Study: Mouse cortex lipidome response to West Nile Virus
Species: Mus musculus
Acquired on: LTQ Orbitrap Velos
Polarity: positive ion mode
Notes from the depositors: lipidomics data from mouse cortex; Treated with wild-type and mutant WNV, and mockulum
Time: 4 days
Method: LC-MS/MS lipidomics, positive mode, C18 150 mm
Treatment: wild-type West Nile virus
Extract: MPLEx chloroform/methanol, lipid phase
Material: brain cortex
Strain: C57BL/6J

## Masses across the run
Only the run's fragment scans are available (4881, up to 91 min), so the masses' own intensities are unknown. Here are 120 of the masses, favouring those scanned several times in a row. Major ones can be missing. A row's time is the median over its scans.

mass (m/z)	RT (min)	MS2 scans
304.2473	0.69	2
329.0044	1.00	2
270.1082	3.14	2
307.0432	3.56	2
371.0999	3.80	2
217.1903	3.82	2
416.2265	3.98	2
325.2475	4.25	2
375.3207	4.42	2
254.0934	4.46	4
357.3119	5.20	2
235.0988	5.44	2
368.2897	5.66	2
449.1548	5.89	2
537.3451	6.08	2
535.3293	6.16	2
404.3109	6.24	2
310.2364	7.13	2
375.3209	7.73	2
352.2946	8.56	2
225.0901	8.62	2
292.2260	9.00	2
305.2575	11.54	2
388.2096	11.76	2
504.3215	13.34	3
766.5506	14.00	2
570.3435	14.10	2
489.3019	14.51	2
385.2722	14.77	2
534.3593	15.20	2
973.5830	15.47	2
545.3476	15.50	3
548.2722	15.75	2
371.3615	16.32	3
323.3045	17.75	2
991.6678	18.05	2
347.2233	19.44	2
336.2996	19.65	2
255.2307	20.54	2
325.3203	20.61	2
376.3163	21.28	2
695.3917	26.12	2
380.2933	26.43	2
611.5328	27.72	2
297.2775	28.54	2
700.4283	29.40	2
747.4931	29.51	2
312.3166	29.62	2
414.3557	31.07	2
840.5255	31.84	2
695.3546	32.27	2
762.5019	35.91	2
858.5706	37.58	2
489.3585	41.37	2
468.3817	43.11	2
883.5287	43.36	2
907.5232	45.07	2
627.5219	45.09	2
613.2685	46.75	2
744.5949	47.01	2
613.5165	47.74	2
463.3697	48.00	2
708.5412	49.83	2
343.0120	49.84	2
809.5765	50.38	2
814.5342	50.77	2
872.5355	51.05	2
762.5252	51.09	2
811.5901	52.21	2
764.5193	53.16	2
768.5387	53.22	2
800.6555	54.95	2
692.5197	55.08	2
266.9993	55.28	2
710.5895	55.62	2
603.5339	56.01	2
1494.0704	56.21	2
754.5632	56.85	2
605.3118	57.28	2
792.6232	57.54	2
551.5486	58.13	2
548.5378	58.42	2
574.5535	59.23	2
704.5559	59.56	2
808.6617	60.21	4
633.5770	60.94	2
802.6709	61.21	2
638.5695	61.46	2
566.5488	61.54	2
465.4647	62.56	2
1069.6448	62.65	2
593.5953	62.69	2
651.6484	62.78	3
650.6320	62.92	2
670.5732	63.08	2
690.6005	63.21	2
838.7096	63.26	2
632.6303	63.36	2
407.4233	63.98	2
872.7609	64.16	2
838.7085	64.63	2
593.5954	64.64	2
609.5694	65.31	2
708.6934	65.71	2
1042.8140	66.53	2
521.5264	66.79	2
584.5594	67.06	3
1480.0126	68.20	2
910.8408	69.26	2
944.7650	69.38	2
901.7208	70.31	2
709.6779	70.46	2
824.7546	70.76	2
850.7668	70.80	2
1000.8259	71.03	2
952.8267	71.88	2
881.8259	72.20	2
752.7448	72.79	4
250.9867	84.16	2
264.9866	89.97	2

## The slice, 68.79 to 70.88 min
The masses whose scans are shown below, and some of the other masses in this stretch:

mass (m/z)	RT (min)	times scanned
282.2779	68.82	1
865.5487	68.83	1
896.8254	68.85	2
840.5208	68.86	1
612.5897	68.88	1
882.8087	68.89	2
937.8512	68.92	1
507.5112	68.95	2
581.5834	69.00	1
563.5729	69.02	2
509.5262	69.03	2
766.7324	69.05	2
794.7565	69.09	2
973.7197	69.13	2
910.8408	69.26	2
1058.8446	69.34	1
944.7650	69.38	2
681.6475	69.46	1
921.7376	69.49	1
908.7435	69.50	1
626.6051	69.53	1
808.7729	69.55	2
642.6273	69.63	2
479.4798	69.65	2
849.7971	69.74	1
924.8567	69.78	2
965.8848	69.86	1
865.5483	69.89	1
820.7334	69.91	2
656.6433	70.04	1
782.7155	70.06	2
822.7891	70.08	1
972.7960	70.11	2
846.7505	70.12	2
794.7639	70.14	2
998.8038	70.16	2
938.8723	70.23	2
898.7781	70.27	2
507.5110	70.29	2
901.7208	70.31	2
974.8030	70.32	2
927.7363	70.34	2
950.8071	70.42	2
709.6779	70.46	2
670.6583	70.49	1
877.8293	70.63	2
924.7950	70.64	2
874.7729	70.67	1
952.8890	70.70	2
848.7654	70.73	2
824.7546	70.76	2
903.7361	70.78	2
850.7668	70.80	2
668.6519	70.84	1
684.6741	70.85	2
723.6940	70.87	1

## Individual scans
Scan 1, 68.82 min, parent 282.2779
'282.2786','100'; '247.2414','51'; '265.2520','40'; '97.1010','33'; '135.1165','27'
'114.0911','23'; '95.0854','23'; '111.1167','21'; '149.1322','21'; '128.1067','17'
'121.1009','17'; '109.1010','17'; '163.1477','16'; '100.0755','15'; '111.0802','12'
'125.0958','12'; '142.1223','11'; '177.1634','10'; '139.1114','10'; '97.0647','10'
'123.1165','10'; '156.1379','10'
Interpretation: Tentatively the lipid FA 18:1 amide (C18H35NO, [M+H]+).
Assigned peaks: m/z 95.0854 C7H11+; m/z 97.0647 C6H9O+; m/z 97.1010 C7H13+; m/z 100.0755 C5H10NO+; m/z 109.1010 C8H13+; m/z 111.0802 C7H11O+; m/z 111.1167 C8H15+; m/z 114.0911 C6H12NO+; m/z 121.1009 C9H13+; m/z 123.1165 C9H15+; m/z 125.0958 C8H13O+; m/z 128.1067 C7H14NO+; m/z 135.1165 C10H15+; m/z 139.1114 C9H15O+; m/z 142.1223 C8H16NO+; m/z 149.1322 C11H17+; m/z 156.1379 C9H18NO+; m/z 247.2414 C18H31+; m/z 265.2520 C18H33O+; m/z 282.2786 precursor

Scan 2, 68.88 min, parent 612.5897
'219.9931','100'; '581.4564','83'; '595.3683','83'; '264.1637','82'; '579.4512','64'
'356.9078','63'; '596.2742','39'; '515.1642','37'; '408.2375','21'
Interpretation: C38H78NO4+; most likely C38H74O4 as [M+NH4]+. No structure assigned.

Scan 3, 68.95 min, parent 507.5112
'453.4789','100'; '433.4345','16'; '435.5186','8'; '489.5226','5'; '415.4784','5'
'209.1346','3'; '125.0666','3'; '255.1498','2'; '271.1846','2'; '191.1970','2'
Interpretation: Best ion formula, uncertain: C34H67O2+. This scan alone may not settle the call.

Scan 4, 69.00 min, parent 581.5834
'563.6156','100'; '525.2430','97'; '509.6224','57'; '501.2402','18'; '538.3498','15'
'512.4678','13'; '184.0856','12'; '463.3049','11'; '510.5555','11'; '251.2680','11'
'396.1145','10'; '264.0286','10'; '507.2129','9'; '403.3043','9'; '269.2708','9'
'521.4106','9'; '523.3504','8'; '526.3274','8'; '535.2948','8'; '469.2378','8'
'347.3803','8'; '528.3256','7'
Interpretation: Best ion formula, uncertain: C38H77O3+. This scan alone may not settle the call.

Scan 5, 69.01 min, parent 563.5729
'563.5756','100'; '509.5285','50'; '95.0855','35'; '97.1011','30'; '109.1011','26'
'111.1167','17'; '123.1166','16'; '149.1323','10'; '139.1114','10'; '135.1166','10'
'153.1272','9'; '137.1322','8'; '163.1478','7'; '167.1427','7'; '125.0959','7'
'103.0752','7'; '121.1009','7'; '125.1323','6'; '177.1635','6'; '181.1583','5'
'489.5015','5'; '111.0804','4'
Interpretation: Best ion formula, uncertain: C38H75O2+. This ion alone may not settle the call.
Assigned peaks: m/z 95.0855 C7H11+; m/z 97.1011 C7H13+; m/z 103.0752 C5H11O2+; m/z 109.1011 C8H13+; m/z 111.0804 C7H11O+; m/z 111.1167 C8H15+; m/z 121.1009 C9H13+; m/z 123.1166 C9H15+; m/z 125.0959 C8H13O+; m/z 125.1323 C9H17+; m/z 135.1166 C10H15+; m/z 137.1322 C10H17+; m/z 139.1114 C9H15O+; m/z 149.1323 C11H17+; m/z 153.1272 C10H17O+; m/z 163.1478 C12H19+; m/z 167.1427 C11H19O+; m/z 177.1635 C13H21+; m/z 181.1583 C12H21O+; m/z 489.5015 C34H65O+; m/z 509.5285 C34H69O2+; m/z 563.5756 precursor

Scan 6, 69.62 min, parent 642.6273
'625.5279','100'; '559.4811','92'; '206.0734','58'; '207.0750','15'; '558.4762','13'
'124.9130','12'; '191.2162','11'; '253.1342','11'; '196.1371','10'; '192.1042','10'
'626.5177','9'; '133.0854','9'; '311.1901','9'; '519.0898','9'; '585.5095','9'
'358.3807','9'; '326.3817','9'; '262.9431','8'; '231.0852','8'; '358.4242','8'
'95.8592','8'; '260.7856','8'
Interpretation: Best ion formula, uncertain: C40H82NO4+. What was isolated is the M+2 isotope of that ion.

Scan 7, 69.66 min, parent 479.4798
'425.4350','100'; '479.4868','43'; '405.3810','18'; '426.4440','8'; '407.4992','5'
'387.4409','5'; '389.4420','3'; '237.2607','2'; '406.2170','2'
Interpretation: Candidate ion formulas, none certain: C32H63O2+ 0.46. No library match.

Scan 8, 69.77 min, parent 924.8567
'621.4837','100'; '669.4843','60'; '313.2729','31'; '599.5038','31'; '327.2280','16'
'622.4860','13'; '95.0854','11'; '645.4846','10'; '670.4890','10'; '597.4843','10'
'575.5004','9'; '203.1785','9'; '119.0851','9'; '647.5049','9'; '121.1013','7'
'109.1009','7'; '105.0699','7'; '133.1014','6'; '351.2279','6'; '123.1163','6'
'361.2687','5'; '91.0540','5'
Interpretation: Fragments with one fitting formula: 133.1014 C10H13+, 123.1163 C9H15+, 121.1013 C9H13+, 119.0851 C9H11+, 109.1009 C8H13+, 105.0699 C8H9+, 95.0854 C7H11+. Formula: undetermined. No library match.

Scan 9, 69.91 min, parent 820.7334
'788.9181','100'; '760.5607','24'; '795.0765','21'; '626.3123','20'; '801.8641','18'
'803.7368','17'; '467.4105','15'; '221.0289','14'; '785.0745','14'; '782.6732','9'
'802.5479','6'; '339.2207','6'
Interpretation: The ion is C51H98NO6+. This scan alone may not settle the call.

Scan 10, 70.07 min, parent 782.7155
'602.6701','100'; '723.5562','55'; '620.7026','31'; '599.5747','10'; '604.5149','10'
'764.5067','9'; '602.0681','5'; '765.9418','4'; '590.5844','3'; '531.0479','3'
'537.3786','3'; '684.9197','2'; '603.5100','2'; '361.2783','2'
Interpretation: Best ion formula, uncertain: C48H96NO6+. Class: Glycerolipids. This scan alone may not settle the call.
Assigned peaks: m/z 620.7026 C43H90N+

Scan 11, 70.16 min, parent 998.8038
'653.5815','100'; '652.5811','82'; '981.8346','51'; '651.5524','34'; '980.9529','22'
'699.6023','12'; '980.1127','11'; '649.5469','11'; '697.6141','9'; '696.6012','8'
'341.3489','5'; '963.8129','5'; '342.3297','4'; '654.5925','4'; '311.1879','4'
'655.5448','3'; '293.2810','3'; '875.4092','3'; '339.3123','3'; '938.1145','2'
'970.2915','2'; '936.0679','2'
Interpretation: Best ion formula, uncertain: C65H106NO6+. What was isolated is the M+2 isotope of that ion.

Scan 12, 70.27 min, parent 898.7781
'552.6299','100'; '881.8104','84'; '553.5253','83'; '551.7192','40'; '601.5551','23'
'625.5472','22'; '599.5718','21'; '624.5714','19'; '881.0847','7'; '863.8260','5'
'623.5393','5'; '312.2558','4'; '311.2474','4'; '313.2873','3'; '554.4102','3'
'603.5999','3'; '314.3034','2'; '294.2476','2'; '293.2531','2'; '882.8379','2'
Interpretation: Best ion formula, uncertain: C57H104NO6+. This scan alone may not settle the call.

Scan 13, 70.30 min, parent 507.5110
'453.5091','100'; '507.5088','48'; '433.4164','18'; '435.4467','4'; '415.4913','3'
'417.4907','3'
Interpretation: Best ion formula, uncertain: C34H67O2+. This scan alone may not settle the call. Some main peaks are unassigned, so the spectrum may be mixed.

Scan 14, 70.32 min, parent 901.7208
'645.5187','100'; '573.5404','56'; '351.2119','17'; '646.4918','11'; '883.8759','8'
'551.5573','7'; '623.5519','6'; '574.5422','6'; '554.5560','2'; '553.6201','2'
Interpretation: Best ion formula, uncertain: C57H98NaO6+.
Assigned peaks: m/z 351.2119 C18H32NaO5+; m/z 573.5404 C42H69+; m/z 645.5187 C42H70NaO3+; m/z 646.4918 C41H67NaO4+•

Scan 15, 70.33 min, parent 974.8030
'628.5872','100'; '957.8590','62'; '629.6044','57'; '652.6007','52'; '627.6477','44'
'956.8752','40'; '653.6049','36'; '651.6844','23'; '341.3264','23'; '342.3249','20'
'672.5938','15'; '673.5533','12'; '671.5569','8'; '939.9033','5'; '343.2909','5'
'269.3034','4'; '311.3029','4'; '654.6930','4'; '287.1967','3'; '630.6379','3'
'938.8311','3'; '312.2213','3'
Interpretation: Best ion formula, uncertain: C63H106NO6+. What was isolated is the M+2 isotope of that ion.

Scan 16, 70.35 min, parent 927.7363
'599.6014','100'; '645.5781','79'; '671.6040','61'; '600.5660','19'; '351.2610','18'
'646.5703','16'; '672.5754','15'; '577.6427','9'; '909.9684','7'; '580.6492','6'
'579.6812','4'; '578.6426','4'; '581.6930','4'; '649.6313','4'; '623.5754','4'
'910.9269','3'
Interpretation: The ion is C59H100NaO6+. This scan alone may not settle the call.

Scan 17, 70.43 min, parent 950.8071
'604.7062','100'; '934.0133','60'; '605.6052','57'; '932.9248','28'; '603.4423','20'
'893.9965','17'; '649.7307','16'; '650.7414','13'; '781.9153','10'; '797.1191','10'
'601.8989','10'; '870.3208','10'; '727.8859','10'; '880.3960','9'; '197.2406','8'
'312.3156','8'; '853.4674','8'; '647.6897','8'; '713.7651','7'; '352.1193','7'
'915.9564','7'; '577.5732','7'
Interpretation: Best ion formula, uncertain: C61H106NO6+. What was isolated is the M+2 isotope of that ion.

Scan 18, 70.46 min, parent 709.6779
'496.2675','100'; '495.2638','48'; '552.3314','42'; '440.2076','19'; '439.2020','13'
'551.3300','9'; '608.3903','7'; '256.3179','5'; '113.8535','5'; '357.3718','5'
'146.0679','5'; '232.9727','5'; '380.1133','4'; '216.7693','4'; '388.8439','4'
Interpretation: Best ion formula, uncertain: C44H89N2O4+. This ion alone may not settle the call. Some main peaks are unassigned, so the spectrum may be mixed.

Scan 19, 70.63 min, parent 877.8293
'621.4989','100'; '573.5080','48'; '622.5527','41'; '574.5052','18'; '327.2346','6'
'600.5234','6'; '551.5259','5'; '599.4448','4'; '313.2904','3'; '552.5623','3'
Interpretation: Best ion formula, uncertain: C55H109N2O5+. This ion alone may not settle the call.

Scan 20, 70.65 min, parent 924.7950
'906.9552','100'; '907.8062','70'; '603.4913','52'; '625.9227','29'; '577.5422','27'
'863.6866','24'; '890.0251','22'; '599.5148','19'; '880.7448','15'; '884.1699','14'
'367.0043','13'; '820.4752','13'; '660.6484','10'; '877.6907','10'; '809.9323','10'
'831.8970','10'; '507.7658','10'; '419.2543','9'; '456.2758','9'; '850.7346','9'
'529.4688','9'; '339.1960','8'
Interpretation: Best ion formula, uncertain: C59H106NO6+.

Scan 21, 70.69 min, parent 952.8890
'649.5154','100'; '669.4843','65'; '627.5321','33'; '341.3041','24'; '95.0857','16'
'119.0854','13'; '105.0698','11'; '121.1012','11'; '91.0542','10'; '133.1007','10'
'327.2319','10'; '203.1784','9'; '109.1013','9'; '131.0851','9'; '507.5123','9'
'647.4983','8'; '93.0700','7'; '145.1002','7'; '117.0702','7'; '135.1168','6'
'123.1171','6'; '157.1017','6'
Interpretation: Fragments with one fitting formula: 145.1002 C11H13+, 135.1168 C10H15+, 133.1007 C10H13+, 131.0851 C10H11+, 123.1171 C9H15+, 121.1012 C9H13+, 119.0854 C9H11+, 117.0702 C9H9+, 109.1013 C8H13+, 105.0698 C8H9+, 95.0857 C7H11+, 93.0700 C7H9+, 91.0542 C7H7+. Formula: undetermined. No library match.

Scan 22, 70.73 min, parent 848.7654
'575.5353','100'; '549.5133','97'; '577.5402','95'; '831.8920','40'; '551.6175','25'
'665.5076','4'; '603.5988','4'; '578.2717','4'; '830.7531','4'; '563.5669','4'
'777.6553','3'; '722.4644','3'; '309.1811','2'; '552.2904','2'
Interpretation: The ion is C53H102NO6+. This scan alone may not settle the call.

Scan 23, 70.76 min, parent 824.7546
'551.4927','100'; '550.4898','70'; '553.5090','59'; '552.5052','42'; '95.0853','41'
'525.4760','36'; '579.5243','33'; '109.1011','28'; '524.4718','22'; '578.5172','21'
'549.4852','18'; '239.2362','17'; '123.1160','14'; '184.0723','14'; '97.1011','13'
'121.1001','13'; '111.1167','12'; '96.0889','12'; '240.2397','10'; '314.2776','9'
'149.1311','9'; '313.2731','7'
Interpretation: Fragments with one fitting formula: 123.1160 C9H15+, 111.1167 C8H15+, 109.1011 C8H13+, 97.1011 C7H13+, 95.0853 C7H11+. Formula: undetermined. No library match.

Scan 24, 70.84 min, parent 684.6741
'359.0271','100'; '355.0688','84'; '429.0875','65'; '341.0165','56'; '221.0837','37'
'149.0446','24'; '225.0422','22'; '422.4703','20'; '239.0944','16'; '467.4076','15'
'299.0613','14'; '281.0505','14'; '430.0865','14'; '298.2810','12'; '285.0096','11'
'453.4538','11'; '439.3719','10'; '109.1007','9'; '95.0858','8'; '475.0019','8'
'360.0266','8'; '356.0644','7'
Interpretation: Fragments with one fitting formula: 109.1007 C8H13+, 95.0858 C7H11+. Formula: undetermined. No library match.

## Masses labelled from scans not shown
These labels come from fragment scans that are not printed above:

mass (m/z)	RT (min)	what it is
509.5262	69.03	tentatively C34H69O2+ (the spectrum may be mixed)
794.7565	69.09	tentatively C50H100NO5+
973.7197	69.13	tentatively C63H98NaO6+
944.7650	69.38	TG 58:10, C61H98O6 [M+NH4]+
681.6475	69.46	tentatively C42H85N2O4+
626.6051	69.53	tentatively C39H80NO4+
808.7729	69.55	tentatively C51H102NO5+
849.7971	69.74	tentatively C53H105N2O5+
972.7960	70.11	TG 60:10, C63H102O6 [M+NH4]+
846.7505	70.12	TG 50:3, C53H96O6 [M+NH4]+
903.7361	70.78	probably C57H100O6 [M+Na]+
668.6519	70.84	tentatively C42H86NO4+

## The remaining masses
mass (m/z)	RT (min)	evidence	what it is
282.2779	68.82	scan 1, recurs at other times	tentatively FA 18:1 amide, C18H35NO [M+H]+, usually a lab contaminant (perhaps background, or a peak's tail)
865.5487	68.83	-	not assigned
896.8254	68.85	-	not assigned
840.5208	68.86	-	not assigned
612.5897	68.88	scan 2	probably C38H74O4 [M+NH4]+
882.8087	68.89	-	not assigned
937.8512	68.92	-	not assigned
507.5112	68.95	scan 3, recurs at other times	tentatively C34H67O2+ (perhaps background, or a peak's tail)
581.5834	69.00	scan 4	tentatively C38H77O3+
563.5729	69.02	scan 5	tentatively C38H75O2+
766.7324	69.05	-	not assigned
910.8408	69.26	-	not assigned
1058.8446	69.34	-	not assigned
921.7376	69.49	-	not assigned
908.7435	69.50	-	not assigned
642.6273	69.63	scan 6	perhaps an isotope peak of C40H82NO4+
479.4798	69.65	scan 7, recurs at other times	not assigned (perhaps background, or a peak's tail)
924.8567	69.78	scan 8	not assigned
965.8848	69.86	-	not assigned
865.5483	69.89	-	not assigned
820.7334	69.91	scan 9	probably C51H98NO6+
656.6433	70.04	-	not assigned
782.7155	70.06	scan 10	tentatively C48H96NO6+
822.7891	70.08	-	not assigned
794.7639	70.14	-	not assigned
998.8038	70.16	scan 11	perhaps an isotope peak of C65H106NO6+
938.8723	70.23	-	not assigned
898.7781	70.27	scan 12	tentatively C57H104NO6+
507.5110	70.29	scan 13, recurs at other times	tentatively C34H67O2+ (the spectrum may be mixed) (perhaps background, or a peak's tail)
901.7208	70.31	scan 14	tentatively C57H98NaO6+
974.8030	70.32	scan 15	perhaps an isotope peak of C63H106NO6+
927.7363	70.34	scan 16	probably C59H100NaO6+
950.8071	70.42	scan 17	perhaps an isotope peak of C61H106NO6+
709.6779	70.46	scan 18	tentatively C44H89N2O4+ (the spectrum may be mixed)
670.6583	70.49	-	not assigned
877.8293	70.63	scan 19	tentatively C55H109N2O5+
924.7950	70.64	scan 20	tentatively C59H106NO6+
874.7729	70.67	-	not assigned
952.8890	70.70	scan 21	not assigned
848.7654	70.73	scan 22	probably C53H102NO6+
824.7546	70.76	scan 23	not assigned
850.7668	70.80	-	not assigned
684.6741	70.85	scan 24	not assigned
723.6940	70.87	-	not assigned